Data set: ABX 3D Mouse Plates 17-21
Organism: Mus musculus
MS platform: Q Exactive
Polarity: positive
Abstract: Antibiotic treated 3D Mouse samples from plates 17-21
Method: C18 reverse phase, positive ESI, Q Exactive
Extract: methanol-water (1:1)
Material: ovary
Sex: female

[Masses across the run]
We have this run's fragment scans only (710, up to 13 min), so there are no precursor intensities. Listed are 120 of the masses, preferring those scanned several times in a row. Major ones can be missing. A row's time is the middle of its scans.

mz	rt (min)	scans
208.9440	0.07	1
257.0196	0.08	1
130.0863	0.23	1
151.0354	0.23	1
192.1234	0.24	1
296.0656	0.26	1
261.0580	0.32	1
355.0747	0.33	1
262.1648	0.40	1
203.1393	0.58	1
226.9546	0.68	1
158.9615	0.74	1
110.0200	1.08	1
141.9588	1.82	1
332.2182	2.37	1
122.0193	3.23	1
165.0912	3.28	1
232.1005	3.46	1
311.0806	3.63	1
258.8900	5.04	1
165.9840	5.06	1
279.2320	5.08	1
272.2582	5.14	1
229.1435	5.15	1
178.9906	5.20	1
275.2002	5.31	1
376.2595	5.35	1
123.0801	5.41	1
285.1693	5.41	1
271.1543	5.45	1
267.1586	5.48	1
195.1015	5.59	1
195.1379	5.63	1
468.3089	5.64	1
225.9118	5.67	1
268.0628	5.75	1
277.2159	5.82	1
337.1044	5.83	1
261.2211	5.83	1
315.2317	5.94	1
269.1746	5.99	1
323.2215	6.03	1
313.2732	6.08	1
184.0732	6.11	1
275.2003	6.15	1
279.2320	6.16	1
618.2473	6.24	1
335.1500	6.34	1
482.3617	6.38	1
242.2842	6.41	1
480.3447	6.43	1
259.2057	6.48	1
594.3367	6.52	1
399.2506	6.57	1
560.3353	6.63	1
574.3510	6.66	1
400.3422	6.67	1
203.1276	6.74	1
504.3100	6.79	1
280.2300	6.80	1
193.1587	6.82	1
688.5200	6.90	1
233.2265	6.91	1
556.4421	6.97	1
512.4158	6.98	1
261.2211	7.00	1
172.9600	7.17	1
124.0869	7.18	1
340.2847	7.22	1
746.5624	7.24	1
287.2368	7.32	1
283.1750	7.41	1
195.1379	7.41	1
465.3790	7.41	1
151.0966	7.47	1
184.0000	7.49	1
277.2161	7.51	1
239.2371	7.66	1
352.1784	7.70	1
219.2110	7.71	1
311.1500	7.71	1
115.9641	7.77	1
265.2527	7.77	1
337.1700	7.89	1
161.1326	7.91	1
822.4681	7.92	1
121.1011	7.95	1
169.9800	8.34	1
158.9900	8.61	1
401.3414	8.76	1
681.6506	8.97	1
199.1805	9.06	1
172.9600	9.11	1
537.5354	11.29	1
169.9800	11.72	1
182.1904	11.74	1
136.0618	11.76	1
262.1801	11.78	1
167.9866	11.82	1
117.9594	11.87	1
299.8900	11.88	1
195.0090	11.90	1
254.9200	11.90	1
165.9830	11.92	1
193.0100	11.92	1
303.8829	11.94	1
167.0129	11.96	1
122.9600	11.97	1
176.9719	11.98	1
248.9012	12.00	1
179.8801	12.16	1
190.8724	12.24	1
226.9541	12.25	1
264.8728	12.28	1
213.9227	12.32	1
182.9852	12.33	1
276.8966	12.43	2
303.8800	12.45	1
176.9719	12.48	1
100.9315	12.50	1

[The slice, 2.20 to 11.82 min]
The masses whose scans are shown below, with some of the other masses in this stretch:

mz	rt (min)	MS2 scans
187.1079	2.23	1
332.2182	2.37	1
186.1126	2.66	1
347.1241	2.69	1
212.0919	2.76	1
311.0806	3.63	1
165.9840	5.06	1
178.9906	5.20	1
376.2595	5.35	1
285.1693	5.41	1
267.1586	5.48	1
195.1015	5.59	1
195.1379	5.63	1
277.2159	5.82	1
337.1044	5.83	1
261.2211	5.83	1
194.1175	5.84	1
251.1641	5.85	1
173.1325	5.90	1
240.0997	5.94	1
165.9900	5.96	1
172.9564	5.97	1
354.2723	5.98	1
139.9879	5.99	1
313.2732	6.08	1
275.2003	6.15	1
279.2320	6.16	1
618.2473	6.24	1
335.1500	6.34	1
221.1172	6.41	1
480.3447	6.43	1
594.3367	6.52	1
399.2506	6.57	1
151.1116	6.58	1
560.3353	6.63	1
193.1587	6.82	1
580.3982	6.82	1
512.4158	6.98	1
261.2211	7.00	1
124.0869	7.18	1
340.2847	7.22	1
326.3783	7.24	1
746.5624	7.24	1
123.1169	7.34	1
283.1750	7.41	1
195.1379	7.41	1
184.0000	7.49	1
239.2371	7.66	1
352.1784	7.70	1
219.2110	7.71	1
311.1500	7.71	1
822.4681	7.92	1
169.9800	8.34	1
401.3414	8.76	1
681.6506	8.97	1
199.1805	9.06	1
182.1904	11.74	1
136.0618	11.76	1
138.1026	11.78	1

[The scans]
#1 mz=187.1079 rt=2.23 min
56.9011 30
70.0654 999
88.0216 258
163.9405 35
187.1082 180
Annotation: Likely formula C8H14N2O3 ([M+H]+, ion C8H15N2O3+). Class: Carboxylic acids and derivatives.
Annotated peaks: 70.0654: C4H8N+ (C4H7NO3 lost); 187.1082: C8H15N2O3+ precursor
Chance of each structure for C8H14N2O3 [M+H]+: H-pro-ala-oh, CC(NC(=O)C1CCCN1)C(=O)O (41%); none of these (59%)

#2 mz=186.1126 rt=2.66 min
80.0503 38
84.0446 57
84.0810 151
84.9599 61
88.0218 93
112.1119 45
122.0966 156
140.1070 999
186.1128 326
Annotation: Likely formula C9H15NO3 ([M+H]+, ion C9H16NO3+).
Annotated peaks: 84.0446: C4H6NO+ (C5H10O2 lost); 84.0810: C5H10N+ (C4H6O3 lost); 112.1119: C7H14N+ (C2H2O3 lost); 122.0966: C8H12N+ (CH2O2 + H2O lost); 140.1070: C8H14NO+ (CH2O2 lost); 186.1128: C9H16NO3+ precursor

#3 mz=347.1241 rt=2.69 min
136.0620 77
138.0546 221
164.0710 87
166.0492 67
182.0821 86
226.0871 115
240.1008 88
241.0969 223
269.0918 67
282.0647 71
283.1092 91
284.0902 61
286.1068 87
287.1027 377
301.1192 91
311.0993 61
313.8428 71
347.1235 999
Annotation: Likely formula C17H18N2O6 ([M+H]+, ion C17H19N2O6+).
Annotated peaks: 138.0546: C7H8NO2+; 164.0710: C9H10NO2+ (C8H9NO4 lost); 166.0492: C8H8NO3+ (C9H11NO3 lost); 182.0821: C9H12NO3+ (C8H7NO3 lost); 226.0871: C14H12NO2+ (C3H7NO4 lost); 241.0969: C14H13N2O2+ (C3H6O4 lost); 269.0918: C15H13N2O3+ (C2H6O3 lost); 282.0647: C15H10N2O4+•; 283.1092: C16H15N2O3+ (CH2O2 + H2O lost); 286.1068: C16H16NO4+ (CH3NO2 lost); 287.1027: C15H15N2O4+ (C2H4O2 lost); 301.1192: C16H17N2O4+ (CH2O2 lost); 347.1235: C17H19N2O6+ precursor

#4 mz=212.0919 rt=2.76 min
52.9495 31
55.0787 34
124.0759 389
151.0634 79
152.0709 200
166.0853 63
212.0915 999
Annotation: Likely formula C10H13NO4 ([M+H]+, ion C10H14NO4+).
Annotated peaks: 124.0759: C7H10NO+ (C3H4O3 lost); 151.0634: C8H9NO2+•; 152.0709: C8H10NO2+ (C2H4O2 lost); 212.0915: C10H14NO4+ precursor

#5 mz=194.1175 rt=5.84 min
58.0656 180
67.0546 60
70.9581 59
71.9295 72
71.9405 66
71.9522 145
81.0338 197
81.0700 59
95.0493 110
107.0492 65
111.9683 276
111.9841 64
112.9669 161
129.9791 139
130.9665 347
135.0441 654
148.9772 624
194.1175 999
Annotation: Tentatively (4-carboxyphenyl)methyl-trimethylazanium, C[N+](C)(C)Cc1ccc(C(=O)O)cc1 (C11H16NO2, [M]+).

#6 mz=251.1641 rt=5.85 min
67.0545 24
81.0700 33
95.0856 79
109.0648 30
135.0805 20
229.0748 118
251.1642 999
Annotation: The ion is C15H23O3+.
Annotated peaks: 67.0545: C5H7+ (C10H16O3 lost); 81.0700: C6H9+ (C9H14O3 lost); 95.0856: C7H11+ (C8H12O3 lost); 109.0648: C7H9O+ (C8H14O2 lost); 135.0805: C9H11O+ (C6H12O2 lost); 251.1642: C15H23O3+ precursor

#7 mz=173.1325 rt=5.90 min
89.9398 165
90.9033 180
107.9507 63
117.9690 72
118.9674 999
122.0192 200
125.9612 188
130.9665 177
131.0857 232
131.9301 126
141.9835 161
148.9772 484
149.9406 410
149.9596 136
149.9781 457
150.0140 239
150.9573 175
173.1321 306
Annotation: The ion is C13H17+. A better scan would help confirm this. Much of the strong signal is not assigned to this ion.

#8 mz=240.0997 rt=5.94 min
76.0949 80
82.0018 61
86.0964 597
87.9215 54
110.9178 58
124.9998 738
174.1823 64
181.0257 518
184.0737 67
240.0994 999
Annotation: Tentatively C[N+](C)(C)CCOP(=O)(O)OCCC=O or a related isomer (C8H19NO5P, [M]+).
Annotated peaks: 86.0964: C5H12N+ (C3H7O5P lost); 124.9998: C2H6O4P+ (C6H13NO lost); 181.0257: C5H10O5P+ (C3H9N lost); 184.0737: C5H15NO4P+ (C3H4O lost); 240.0994: C8H19NO5P+ precursor

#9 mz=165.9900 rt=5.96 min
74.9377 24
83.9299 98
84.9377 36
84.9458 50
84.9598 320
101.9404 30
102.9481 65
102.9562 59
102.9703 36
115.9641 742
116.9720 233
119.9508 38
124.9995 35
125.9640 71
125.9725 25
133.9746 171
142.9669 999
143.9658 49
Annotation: Reads as inorganic or metal-containing ion.

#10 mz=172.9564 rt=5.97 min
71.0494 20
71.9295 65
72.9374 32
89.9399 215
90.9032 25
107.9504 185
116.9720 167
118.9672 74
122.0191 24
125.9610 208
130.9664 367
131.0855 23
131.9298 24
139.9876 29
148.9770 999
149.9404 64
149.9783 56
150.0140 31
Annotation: Reads as inorganic or metal-containing ion.

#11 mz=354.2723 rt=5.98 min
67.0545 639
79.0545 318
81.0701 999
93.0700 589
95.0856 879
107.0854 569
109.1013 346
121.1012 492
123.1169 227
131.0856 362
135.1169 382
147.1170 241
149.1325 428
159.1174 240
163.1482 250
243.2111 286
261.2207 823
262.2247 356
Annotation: Tentative composition C21H37O4+. What was isolated is the M+1 isotope of that ion.

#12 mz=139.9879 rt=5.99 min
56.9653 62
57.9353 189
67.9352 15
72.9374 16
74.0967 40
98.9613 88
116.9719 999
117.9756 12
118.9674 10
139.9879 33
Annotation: Reads as inorganic or metal-containing ion. A better scan would help confirm this.

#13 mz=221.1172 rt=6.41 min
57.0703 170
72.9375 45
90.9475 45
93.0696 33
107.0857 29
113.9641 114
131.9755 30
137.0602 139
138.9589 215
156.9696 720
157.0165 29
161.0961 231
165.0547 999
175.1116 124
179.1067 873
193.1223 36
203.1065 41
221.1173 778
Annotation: The ion is C13H17O3+.
Annotated peaks: 57.0703: C4H9+ (C9H8O3 lost); 137.0602: C8H9O2+ (C5H8O lost); 161.0961: C11H13O+ (C2H4O2 lost); 165.0547: C9H9O3+ (C4H8 lost); 175.1116: C12H15O+ (CH2O2 lost); 179.1067: C11H15O2+ (C2H2O lost); 203.1065: C13H15O2+ (H2O lost); 221.1173: C13H17O3+ precursor
Chance of each structure for C13H16O3 [M+H]+: 1-(5-Acetyl-2-hydroxyphenyl)-3-methylbutan-1-one, CC(=O)c1ccc(O)c(C(=O)CC(C)C)c1 (12%); none of these (88%)

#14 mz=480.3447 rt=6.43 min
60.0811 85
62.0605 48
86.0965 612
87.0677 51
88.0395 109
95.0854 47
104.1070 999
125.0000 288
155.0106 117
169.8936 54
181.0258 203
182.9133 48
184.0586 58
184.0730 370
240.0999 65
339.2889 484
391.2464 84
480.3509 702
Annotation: Tentative: LPC O-16:1 (C24H50NO6P, [M+H]+). Double-bond position and branching are not determined.
Annotated peaks: 60.0811: C3H10N+; 86.0965: C5H12N+; 104.1070: C5H14NO+; 125.0000: C2H6O4P+; 181.0258: C5H10O5P+; 184.0730: C5H15NO4P+; 240.0999: C8H19NO5P+

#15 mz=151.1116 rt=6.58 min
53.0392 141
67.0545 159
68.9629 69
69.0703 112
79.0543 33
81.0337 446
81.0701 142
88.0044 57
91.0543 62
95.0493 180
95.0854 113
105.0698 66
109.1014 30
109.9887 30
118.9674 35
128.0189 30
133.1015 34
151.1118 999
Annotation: The ion is C10H15O+.
Annotated peaks: 53.0392: C4H5+ (C6H10O lost); 67.0545: C5H7+ (C5H8O lost); 69.0703: C5H9+ (C5H6O lost); 79.0543: C6H7+ (C4H8O lost); 81.0337: C5H5O+ (C5H10 lost); 81.0701: C6H9+ (C4H6O lost); 91.0543: C7H7+ (C3H8O lost); 95.0493: C6H7O+ (C4H8 lost); 95.0854: C7H11+ (C3H4O lost); 105.0698: C8H9+ (C2H6O lost); 109.1014: C8H13+ (C2H2O lost); 133.1015: C10H13+ (H2O lost); 151.1118: C10H15O+ precursor

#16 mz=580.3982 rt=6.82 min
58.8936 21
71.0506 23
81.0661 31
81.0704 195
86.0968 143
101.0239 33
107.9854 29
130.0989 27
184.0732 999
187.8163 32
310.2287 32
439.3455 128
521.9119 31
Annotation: The ion is C29H59NO8P+. Class: Glycerophospholipids.
Annotated peaks: 81.0704: C6H9+; 86.0968: C5H12N+; 184.0732: C5H15NO4P+

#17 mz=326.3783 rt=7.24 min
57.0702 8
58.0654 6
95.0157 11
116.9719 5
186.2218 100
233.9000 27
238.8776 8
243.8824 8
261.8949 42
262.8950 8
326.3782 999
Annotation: [M]+ of C22H48N: Didecyl-dimethylammonium, CCCCCCCCCC[N+](C)(C)CCCCCCCCCC, or an isomer much like it.
Annotated peaks: 57.0702: C4H9+; 58.0654: C3H8N+; 186.2218: C12H28N+ (C10H20 lost); 326.3782: C22H48N+ precursor

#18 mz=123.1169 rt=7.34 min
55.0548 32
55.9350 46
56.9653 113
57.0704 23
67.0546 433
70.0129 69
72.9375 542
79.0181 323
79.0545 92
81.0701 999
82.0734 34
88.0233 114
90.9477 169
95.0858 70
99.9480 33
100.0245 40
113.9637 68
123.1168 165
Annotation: The ion is C9H15+.
Annotated peaks: 67.0546: C5H7+ (C4H8 lost); 79.0545: C6H7+ (C3H8 lost); 81.0701: C6H9+ (C3H6 lost); 95.0858: C7H11+ (C2H4 lost); 123.1168: C9H15+ precursor

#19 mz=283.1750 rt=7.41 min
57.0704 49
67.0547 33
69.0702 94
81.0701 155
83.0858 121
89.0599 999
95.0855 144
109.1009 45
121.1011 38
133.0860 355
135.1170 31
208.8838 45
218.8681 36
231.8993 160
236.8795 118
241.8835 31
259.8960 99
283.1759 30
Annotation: The ion is C12H27O7+. Class: Organooxygen compounds. Possibly formed in the source.
Annotated peaks: 57.0704: C4H9+; 69.0702: C5H9+; 81.0701: C6H9+; 83.0858: C6H11+; 89.0599: C4H9O2+ (C8H18O5 lost); 95.0855: C7H11+; 109.1009: C8H13+; 133.0860: C6H13O3+ (C6H14O4 lost); 283.1759: C12H27O7+ precursor

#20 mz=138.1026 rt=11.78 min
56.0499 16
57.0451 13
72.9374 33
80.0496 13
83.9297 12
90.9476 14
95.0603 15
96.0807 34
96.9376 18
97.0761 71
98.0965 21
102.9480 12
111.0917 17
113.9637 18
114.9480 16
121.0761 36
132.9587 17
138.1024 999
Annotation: The ion is C7H12N3+.
Annotated peaks: 56.0499: C3H6N+ (C4H6N2 lost); 57.0451: C2H5N2+ (C5H7N lost); 80.0496: C5H6N+ (C2H6N2 lost); 95.0603: C5H7N2+ (C2H5N lost); 96.0807: C6H10N+ (CH2N2 lost); 97.0761: C5H9N2+ (C2H3N lost); 98.0965: C6H12N+ (CN2 lost); 111.0917: C6H11N2+ (HCN lost); 121.0761: C7H9N2+ (NH3 lost); 138.1024: C7H12N3+ precursor

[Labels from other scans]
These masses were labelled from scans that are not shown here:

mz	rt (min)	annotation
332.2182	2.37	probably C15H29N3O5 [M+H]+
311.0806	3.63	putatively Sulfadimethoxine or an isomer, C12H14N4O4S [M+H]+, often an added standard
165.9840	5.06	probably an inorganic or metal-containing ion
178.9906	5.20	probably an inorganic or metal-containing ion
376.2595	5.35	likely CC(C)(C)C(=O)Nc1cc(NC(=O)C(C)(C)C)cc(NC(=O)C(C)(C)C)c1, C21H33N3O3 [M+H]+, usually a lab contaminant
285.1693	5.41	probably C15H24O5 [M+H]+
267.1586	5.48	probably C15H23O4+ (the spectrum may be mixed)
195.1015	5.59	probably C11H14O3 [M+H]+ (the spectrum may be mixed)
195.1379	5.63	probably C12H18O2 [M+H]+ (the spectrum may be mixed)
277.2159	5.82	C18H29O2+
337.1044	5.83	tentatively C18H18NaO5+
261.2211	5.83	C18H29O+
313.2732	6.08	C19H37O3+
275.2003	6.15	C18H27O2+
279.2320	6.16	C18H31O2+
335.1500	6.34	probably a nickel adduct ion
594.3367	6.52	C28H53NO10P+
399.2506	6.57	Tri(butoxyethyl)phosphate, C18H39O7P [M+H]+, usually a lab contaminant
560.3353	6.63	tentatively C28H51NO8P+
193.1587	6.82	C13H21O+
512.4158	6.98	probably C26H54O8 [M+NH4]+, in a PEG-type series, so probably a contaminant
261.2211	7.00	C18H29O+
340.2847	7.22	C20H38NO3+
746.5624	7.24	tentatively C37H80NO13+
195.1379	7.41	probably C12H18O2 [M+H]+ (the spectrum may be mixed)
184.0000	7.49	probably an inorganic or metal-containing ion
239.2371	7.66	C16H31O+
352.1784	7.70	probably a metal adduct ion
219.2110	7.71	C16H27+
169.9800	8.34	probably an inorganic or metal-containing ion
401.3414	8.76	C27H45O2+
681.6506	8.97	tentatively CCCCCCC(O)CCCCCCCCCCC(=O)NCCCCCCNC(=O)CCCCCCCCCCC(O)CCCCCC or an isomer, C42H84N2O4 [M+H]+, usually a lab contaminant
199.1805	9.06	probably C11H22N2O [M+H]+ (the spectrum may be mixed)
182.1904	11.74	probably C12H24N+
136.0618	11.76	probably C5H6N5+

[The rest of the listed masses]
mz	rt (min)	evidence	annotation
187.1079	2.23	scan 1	probably C8H14N2O3 [M+H]+
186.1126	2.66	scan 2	probably C9H15NO3 [M+H]+
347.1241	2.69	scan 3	probably C17H18N2O6 [M+H]+
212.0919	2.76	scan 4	probably C10H13NO4 [M+H]+
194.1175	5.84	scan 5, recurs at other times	tentatively (4-carboxyphenyl)methyl-trimethylazanium, C11H16NO2 [M]+, usually a lab contaminant (perhaps background, or a peak's tail)
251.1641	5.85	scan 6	C15H23O3+
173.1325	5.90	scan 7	probably C13H17+ (the spectrum may be mixed)
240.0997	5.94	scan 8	tentatively C[N+](C)(C)CCOP(=O)(O)OCCC=O or an isomer, C8H19NO5P [M]+
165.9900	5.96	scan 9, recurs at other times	probably an inorganic or metal-containing ion (perhaps background, or a peak's tail)
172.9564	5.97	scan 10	probably an inorganic or metal-containing ion
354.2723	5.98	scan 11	perhaps an isotope peak of C21H37O4+
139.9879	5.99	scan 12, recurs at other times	probably an inorganic or metal-containing ion (perhaps background, or a peak's tail)
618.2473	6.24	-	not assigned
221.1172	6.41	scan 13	C13H17O3+
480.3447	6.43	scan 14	tentatively LPC O-16:1 or an isomer, C24H50NO6P [M+H]+
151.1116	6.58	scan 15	C10H15O+
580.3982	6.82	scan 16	C29H59NO8P+
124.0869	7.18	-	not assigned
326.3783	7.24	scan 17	Didecyl-dimethylammonium or an isomer, C22H48N [M]+, usually a lab contaminant
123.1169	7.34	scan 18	C9H15+
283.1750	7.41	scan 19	C12H27O7+
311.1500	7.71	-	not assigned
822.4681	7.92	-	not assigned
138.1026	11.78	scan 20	C7H12N3+